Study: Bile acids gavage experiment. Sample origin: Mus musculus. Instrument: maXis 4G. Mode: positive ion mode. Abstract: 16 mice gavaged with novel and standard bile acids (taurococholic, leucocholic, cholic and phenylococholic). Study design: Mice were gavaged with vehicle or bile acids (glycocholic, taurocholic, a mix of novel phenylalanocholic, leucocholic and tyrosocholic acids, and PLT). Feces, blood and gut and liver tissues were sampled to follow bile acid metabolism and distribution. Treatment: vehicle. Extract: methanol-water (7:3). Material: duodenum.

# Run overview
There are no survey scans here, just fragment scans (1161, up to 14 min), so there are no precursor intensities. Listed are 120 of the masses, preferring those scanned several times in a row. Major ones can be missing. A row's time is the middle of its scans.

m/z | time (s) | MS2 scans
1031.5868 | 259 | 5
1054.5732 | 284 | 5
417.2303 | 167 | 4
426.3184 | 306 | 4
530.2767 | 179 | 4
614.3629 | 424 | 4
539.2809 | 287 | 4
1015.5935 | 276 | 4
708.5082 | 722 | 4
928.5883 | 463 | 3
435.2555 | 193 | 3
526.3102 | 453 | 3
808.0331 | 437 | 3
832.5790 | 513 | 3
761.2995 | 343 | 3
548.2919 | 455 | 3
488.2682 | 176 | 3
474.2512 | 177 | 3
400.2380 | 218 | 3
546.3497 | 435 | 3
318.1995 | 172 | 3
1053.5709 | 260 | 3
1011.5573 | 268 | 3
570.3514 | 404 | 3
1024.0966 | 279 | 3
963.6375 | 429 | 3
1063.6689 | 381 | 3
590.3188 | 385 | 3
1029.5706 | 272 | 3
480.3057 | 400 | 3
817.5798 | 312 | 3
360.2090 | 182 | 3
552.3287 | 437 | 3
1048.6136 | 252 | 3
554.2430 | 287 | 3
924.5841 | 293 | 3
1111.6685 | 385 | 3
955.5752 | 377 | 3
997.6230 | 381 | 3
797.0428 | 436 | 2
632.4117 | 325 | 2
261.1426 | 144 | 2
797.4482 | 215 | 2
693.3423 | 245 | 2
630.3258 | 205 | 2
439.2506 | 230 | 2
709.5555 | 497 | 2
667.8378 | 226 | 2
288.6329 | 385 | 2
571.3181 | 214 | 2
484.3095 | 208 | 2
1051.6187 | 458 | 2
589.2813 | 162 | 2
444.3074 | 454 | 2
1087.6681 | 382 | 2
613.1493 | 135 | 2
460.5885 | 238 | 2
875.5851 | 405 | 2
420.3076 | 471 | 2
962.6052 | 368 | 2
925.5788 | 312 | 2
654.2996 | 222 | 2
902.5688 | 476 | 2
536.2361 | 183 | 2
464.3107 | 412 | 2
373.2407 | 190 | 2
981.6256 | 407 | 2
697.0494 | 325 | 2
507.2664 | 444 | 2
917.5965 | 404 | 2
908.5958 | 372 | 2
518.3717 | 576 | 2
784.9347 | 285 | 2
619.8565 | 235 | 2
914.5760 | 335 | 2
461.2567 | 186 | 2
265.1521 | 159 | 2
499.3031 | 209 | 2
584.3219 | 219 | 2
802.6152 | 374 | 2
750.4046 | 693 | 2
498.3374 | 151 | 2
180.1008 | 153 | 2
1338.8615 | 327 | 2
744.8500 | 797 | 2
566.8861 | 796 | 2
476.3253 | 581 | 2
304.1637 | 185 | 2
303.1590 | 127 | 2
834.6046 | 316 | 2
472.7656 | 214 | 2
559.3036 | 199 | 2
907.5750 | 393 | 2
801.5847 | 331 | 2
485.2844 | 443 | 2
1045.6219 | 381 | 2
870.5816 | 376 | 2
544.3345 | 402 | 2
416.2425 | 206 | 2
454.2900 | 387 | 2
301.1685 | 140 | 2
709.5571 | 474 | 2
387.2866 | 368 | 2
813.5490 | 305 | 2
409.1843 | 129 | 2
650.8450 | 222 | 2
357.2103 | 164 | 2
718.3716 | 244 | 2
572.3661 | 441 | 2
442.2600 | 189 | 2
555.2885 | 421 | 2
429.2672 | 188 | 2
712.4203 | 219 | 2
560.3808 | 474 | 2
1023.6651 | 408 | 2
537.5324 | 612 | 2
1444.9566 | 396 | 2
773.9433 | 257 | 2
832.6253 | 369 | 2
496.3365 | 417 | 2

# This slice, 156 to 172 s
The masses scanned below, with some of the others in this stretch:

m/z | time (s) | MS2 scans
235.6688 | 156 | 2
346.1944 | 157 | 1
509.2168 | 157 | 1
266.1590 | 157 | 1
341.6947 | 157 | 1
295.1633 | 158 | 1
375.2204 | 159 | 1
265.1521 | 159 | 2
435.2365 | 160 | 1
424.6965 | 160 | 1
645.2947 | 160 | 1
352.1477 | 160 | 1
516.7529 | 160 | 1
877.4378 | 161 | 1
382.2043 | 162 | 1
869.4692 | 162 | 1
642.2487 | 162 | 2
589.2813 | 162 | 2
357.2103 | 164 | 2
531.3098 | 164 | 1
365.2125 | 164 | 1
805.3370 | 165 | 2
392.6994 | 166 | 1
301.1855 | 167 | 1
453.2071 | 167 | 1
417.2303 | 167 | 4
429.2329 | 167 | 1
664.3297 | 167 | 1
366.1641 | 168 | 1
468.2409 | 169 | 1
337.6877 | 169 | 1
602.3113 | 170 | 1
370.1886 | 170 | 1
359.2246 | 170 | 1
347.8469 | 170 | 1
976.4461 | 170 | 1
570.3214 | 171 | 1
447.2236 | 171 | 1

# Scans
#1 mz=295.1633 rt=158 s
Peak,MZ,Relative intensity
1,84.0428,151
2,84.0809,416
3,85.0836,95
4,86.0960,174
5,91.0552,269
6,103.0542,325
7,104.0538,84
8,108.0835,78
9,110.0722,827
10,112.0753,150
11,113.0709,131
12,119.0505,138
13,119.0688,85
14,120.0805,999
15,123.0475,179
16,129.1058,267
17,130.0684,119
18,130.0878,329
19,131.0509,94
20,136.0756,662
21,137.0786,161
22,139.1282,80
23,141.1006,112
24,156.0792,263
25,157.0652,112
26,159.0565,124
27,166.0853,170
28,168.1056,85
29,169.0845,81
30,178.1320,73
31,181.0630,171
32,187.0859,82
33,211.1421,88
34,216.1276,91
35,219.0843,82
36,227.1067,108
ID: Likely formula C15H22N2O4 ([M+H]+, ion C15H23N2O4+). Confidence 0.80.
Peak assignments: 84.0809 = C5H10N+ | 86.0960 = C5H12N+ | 103.0542 = C8H7+ | 113.0709 = C5H9N2O+ | 120.0805 = C8H10N+ | 136.0756 = C8H10NO+ | 157.0652 = C11H9O+ | 166.0853 = C9H12NO2+ | 169.0845 = C9H13O3+

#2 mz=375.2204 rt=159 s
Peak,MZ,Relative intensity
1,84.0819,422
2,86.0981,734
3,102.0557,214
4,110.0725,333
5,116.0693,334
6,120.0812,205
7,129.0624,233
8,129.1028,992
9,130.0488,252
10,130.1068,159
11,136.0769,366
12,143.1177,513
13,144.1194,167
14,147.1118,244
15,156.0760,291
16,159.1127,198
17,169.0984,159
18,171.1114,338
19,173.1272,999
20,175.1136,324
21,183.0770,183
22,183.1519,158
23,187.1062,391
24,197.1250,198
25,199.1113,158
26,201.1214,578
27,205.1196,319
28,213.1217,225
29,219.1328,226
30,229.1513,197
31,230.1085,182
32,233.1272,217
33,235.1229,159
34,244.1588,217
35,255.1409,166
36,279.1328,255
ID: Low-mass fragments fit 156.0760 C6H10N3O2+, 147.1118 C6H15N2O2+, 143.1177 C7H15N2O+, 130.0488 C5H8NO3+, 129.1028 C6H13N2O+, 120.0812 C8H10N+, 116.0693 C5H10NO2+, 102.0557 C4H8NO2+. Possible markers: 120.0812 (phenylalanine immonium).

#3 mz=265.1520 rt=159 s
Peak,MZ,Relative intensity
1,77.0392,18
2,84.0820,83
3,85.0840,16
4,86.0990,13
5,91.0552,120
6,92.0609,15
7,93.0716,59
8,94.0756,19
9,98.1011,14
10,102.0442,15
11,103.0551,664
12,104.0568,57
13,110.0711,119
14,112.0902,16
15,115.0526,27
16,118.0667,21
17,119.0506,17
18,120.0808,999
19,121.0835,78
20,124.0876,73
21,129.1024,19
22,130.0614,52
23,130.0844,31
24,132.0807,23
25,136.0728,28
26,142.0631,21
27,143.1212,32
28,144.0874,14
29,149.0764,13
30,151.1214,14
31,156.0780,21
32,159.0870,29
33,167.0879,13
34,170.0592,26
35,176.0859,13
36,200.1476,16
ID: Likely formula C14H20N2O3 ([M+H]+, ion C14H21N2O3+). A better scan would help confirm this. Confidence 0.71.
Peak assignments: 120.0808 = C8H10N+

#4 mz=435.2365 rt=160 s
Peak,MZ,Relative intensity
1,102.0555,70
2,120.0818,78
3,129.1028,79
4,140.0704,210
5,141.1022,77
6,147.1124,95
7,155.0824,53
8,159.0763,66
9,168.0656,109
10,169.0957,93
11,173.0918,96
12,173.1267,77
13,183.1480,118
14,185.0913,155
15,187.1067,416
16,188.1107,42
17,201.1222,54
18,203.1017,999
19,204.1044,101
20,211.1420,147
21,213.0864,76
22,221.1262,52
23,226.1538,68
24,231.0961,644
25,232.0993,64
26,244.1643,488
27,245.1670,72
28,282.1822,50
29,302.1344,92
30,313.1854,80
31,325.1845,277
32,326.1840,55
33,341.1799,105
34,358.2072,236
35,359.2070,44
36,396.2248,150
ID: Likely magnesium adduct ion: MgC15H38N3O8Na+. Confidence 0.59.

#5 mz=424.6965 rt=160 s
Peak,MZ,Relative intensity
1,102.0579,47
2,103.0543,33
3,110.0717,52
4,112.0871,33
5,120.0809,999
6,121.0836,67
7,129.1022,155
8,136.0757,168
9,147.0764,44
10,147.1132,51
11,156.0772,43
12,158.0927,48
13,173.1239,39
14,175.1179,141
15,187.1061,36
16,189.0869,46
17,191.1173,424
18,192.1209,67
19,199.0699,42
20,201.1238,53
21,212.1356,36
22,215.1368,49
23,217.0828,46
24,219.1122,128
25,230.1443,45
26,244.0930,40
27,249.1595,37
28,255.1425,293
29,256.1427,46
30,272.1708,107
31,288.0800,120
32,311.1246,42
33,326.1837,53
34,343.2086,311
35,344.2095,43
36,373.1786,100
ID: Low-mass fragments fit 136.0757 C8H10NO+, 129.1022 C6H13N2O+, 120.0809 C8H10N+. Possible markers: 136.0757 (tyrosine immonium), 120.0809 (phenylalanine immonium).

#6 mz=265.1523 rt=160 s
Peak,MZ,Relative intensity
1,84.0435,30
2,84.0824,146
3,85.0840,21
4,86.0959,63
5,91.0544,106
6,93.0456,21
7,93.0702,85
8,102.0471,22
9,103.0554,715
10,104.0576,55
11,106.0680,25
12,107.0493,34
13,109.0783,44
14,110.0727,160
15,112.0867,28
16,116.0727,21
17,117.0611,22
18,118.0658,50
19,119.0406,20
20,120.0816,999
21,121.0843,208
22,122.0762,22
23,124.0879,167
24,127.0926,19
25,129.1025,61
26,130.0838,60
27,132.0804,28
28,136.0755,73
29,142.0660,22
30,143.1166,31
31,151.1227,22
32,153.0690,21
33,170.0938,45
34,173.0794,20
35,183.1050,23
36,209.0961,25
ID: [M+H]+ of C14H20N2O3; a weak lead is Phenylalanylvaline, CC(C)C(NC(=O)C(N)Cc1ccccc1)C(=O)O or something close to it.

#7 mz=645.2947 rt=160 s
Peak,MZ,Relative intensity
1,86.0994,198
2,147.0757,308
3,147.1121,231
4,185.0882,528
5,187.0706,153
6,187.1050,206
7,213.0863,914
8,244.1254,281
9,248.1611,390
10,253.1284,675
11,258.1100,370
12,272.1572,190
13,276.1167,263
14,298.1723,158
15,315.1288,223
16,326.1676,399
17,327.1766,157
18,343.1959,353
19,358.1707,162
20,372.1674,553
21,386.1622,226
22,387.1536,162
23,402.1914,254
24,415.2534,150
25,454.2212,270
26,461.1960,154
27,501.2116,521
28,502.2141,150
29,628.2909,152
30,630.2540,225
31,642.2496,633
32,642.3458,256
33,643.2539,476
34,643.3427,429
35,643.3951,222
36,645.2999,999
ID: Low-mass fragments fit 147.1121 C6H15N2O2+, 147.0757 C5H11N2O3+.

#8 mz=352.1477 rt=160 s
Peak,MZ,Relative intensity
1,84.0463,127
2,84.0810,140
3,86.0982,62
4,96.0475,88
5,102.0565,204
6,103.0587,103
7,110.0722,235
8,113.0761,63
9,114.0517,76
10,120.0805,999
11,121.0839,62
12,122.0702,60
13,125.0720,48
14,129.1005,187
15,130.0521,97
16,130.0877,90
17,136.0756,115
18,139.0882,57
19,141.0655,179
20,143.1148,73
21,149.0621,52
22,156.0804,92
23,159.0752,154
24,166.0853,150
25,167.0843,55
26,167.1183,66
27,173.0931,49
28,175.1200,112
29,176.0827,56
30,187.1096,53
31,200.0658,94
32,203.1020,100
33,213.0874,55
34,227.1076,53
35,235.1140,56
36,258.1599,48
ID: Likely formula C16H21N3O6 ([M+H]+, ion C16H22N3O6+). Confidence 0.80.
Peak assignments: 84.0810 = C5H10N+ | 120.0805 = C8H10N+ | 122.0702 = C6H8N3+ | 136.0756 = C8H10NO+ | 141.0655 = C6H9N2O2+ | 156.0804 = C11H10N+ | 159.0752 = C6H11N2O3+ | 166.0853 = C9H12NO2+ | 167.0843 = C13H11+ | 167.1183 = C9H15N2O+ | 200.0658 = C7H10N3O4+ | 203.1020 = C8H15N2O4+ | 213.0874 = C9H13N2O4+
Possible structures for C16H21N3O6 [M+H]+ (probability): Glu-Gly-Phe, NC(CCC(=O)O)C(=O)NCC(=O)NC(Cc1ccccc1)C(=O)O 0.23 | Gly-Glu-Phe, NCC(=O)NC(CCC(=O)O)C(=O)NC(Cc1ccccc1)C(=O)O 0.08 | Phe-Gly-Glu, NC(Cc1ccccc1)C(=O)NCC(=O)NC(CCC(=O)O)C(=O)O 0.06 | Glu-Phe-Gly, NC(CCC(=O)O)C(=O)NC(Cc1ccccc1)C(=O)NCC(=O)O 0.04 | something else 0.59

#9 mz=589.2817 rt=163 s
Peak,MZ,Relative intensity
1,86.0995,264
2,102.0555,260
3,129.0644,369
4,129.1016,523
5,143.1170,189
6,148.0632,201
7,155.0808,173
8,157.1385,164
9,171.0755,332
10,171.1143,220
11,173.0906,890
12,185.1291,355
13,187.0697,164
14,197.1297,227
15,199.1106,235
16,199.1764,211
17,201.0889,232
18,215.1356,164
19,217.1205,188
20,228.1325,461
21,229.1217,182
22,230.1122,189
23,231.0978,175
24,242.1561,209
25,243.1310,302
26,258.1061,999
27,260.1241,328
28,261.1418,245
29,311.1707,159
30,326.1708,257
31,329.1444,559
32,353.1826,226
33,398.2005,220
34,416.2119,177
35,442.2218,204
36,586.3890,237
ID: Likely formula C24H40N6O11 ([M+H]+, ion C24H41N6O11+). A better scan would help confirm this. Confidence 0.89.
Peak assignments: 102.0555 = C4H8NO2+ | 129.1016 = C6H13N2O+ | 143.1170 = C7H15N2O+ | 148.0632 = C8H8N2O+• | 155.0808 = C7H11N2O2+ | 171.0755 = C7H11N2O3+ | 185.1291 = C9H17N2O2+ | 199.1106 = C14H15O+ | 229.1217 = C15H17O2+ | 230.1122 = C9H16N3O4+ | 243.1310 = C9H17N5O3+• | 260.1241 = C10H18N3O5+ | 326.1708 = C15H24N3O5+ | 442.2218 = C23H30N4O5+•

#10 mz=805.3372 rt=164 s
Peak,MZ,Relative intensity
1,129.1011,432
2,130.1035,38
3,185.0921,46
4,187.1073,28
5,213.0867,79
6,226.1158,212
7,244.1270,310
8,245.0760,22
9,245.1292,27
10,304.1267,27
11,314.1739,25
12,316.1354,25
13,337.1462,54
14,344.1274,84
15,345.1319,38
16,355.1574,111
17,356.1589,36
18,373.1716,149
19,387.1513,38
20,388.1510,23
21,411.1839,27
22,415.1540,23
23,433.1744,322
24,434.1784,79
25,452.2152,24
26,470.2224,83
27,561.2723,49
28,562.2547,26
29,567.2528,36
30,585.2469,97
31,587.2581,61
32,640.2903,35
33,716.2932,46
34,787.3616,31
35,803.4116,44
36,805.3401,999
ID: Ion formula probably C32H53N8O14S+. Confidence 0.58.
Peak assignments: 129.1011 = C6H13N2O+ | 187.1073 = C8H15N2O3+ | 805.3401 = C32H53N8O14S+ (precursor)

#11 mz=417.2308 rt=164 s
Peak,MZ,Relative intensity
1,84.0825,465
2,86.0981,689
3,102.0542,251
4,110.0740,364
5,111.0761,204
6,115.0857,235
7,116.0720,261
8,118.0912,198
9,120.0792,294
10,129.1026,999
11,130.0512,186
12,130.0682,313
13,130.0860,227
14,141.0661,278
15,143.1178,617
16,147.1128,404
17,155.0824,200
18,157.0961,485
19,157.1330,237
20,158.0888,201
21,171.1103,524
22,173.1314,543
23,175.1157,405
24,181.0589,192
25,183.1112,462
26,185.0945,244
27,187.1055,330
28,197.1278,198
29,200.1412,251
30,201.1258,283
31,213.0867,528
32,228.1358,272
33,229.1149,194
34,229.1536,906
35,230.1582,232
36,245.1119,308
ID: Low-mass fragments fit 173.1314 C13H17+, 143.1178 C7H15N2O+, 129.1026 C6H13N2O+, 115.0857 C5H11N2O+, 102.0542 C4H8NO2+.

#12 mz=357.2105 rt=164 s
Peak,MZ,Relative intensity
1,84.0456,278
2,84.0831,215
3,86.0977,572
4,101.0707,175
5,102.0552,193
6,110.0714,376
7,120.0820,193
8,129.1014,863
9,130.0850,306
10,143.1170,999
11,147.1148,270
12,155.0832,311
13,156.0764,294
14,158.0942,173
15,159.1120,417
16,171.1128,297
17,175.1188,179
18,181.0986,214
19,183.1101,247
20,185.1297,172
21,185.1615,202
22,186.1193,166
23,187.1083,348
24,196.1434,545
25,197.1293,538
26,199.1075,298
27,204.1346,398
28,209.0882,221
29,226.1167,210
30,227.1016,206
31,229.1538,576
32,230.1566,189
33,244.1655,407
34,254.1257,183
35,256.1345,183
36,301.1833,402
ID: Ion formula probably C16H29N4O5+. Confidence 0.56.
Peak assignments: 101.0707 = C4H9N2O+ | 102.0552 = C4H8NO2+ | 110.0714 = C5H8N3+ | 129.1014 = C6H13N2O+ | 130.0850 = C6H12NO2+ | 143.1170 = C7H15N2O+ | 156.0764 = C6H10N3O2+ | 159.1120 = C7H15N2O2+ | 171.1128 = C8H15N2O2+ | 175.1188 = C6H15N4O2+ | 187.1083 = C8H15N2O3+ | 196.1434 = C10H18N3O+ | 199.1075 = C9H15N2O3+ | 204.1346 = C8H18N3O3+ | 209.0882 = C5H13N4O5+ | 226.1167 = C10H16N3O3+ | 227.1016 = C10H15N2O4+ | 229.1538 = C11H21N2O3+ | 244.1655 = C11H22N3O3+ | 254.1257 = C12H18N2O4+•

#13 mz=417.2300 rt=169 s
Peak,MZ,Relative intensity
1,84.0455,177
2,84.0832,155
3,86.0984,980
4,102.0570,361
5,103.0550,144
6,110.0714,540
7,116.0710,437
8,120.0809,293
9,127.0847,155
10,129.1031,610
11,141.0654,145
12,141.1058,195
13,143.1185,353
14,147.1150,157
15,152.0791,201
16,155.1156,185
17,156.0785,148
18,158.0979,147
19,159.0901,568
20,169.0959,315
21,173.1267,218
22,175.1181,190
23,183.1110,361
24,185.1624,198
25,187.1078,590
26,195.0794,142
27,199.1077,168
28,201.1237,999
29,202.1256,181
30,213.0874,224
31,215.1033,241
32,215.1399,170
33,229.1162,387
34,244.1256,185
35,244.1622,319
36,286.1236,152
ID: Low-mass fragments fit 143.1185 C7H15N2O+, 141.0654 C6H9N2O2+, 120.0809 C8H10N+, 116.0710 C5H10NO2+. Possible markers: 120.0809 (phenylalanine immonium).

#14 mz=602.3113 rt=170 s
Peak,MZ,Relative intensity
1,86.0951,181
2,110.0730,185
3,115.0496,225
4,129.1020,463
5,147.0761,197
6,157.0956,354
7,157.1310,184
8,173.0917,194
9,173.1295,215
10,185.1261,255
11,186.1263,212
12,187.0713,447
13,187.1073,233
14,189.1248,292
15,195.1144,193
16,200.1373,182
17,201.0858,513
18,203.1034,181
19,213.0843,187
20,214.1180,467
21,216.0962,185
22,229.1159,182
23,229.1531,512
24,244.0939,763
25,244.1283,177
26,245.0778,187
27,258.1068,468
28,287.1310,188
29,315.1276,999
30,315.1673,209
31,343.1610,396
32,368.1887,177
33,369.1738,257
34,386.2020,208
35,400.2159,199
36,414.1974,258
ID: Likely formula C25H43N7O10 ([M+H]+, ion C25H44N7O10+). A better scan would help confirm this. Confidence 0.83.
Peak assignments: 115.0496 = C4H7N2O2+ | 129.1020 = C6H13N2O+ | 147.0761 = C5H11N2O3+ | 173.0917 = C7H13N2O3+ | 186.1263 = C13H16N+ | 187.1073 = C8H15N2O3+ | 189.1248 = C11H15N3+• | 201.0858 = C8H13N2O4+ | 203.1034 = C9H11N6+ | 214.1180 = C9H16N3O3+ | 229.1159 = C8H15N5O3+• | 229.1531 = C11H21N2O3+ | 244.0939 = C10H10N7O+ | 244.1283 = C10H18N3O4+ | 245.0778 = C10H9N6O2+ | 258.1068 = C10H16N3O5+ | 287.1310 = C6H19N6O7+ | 414.1974 = C17H28N5O7+

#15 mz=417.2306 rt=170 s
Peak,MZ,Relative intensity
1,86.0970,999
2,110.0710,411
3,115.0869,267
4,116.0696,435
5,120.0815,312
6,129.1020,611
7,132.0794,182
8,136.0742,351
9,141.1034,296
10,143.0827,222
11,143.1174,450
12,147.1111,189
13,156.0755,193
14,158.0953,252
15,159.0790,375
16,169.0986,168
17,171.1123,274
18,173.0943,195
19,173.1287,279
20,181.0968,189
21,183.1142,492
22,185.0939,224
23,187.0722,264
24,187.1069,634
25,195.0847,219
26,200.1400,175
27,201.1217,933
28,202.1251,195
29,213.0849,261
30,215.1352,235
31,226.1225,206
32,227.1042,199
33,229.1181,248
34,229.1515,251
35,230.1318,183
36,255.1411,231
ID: Low-mass fragments fit 158.0953 C11H12N+, 156.0755 C6H10N3O2+, 116.0696 C5H10NO2+, 115.0869 C5H11N2O+, 86.0970 C5H12N+. Possible markers: 86.0970 (leucine or isoleucine immonium).

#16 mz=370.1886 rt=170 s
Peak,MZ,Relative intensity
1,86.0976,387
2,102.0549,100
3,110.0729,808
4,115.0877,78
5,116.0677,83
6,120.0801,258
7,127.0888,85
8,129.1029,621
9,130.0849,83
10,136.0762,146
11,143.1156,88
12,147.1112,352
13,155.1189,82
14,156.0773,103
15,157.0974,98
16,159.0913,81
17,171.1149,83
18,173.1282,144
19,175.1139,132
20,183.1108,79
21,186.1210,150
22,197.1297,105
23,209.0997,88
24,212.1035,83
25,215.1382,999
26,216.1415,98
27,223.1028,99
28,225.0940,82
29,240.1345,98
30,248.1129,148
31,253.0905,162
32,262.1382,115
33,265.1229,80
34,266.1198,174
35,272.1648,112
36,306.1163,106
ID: Low-mass fragments fit 159.0913 C10H11N2+, 136.0762 C8H10NO+, 129.1029 C6H13N2O+, 120.0801 C8H10N+, 102.0549 C4H8NO2+. Possible markers: 120.0801 (phenylalanine immonium).

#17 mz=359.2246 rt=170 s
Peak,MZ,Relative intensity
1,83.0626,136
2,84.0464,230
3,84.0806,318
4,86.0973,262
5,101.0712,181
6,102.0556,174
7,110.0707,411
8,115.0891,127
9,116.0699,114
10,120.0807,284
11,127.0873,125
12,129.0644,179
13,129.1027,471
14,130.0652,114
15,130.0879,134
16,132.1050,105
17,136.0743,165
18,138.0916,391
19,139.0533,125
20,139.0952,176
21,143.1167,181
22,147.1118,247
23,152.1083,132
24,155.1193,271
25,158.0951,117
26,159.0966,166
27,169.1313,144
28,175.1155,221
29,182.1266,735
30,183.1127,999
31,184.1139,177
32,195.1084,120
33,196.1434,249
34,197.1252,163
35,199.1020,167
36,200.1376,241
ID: [M+H]+ of C16H30N4O5; a weak lead is Gln-Val-Leu, CC(C)CC(NC(=O)C(NC(=O)C(N)CCC(N)=O)C(C)C)C(=O)O or something close to it. Confidence 0.50.
Peak assignments: 84.0806 = C5H10N+ | 101.0712 = C4H9N2O+ | 102.0556 = C4H8NO2+ | 110.0707 = C5H8N3+ | 116.0699 = C5H10NO2+ | 120.0807 = C8H10N+ | 127.0873 = C6H11N2O+ | 129.1027 = C6H13N2O+ | 130.0652 = C9H8N+ | 136.0743 = C6H8N4+• | 138.0916 = C8H12NO+ | 139.0533 = C11H7+ | 143.1167 = C7H15N2O+ | 147.1118 = C6H15N2O2+ | 158.0951 = C11H12N+ | 183.1127 = C9H15N2O2+ | 195.1084 = C5H15N4O4+ | 196.1434 = C10H18N3O+ | 199.1020 = C4H15N4O5+ | 200.1376 = C9H18N3O2+
Possible structures for C16H30N4O5 [M+H]+ (probability): Gln-Val-Leu, CC(C)CC(NC(=O)C(NC(=O)C(N)CCC(N)=O)C(C)C)C(=O)O 0.28 | Gln-Val-Ile, CCC(C)C(NC(=O)C(NC(=O)C(N)CCC(N)=O)C(C)C)C(=O)O 0.08 | something else 0.64

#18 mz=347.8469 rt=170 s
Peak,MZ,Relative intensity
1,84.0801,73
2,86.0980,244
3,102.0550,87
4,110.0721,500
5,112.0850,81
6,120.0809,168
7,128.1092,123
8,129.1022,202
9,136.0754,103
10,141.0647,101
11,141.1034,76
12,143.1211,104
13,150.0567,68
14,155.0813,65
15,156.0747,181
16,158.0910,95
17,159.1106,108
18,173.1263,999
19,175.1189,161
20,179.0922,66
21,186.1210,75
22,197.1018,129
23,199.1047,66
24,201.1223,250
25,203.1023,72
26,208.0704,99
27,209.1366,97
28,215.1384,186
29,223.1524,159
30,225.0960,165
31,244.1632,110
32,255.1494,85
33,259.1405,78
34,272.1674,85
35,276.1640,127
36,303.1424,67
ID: Low-mass fragments fit 141.0647 C6H9N2O2+, 129.1022 C6H13N2O+, 120.0809 C8H10N+, 102.0550 C4H8NO2+, 84.0801 C5H10N+. Possible markers: 120.0809 (phenylalanine immonium).

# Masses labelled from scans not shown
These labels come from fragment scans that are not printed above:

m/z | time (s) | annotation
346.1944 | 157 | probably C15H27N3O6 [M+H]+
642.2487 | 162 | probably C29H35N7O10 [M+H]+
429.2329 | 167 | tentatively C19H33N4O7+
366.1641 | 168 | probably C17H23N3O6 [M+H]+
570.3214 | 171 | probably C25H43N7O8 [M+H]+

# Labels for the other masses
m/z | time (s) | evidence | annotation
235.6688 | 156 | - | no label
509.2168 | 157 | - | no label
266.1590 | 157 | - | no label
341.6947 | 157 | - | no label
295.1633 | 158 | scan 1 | probably C15H22N2O4 [M+H]+
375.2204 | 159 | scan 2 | no label
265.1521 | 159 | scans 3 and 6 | tentatively Phenylalanylvaline or an isomer, C14H20N2O3 [M+H]+
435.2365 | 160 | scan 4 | probably a magnesium adduct ion
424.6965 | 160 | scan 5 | no label
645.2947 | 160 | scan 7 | no label
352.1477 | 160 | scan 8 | probably C16H21N3O6 [M+H]+
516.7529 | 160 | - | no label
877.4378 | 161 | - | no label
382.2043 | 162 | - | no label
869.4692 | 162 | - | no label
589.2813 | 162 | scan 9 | probably C24H40N6O11 [M+H]+
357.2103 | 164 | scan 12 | tentatively C16H29N4O5+
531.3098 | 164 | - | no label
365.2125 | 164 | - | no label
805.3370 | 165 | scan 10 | tentatively C32H53N8O14S+
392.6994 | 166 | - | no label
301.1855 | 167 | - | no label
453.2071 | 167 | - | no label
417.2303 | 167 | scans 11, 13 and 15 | no label
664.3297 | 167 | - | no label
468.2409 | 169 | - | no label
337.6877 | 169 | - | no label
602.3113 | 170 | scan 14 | probably C25H43N7O10 [M+H]+
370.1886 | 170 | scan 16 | no label
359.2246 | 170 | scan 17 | tentatively Gln-Val-Leu or an isomer, C16H30N4O5 [M+H]+
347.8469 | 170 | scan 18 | no label
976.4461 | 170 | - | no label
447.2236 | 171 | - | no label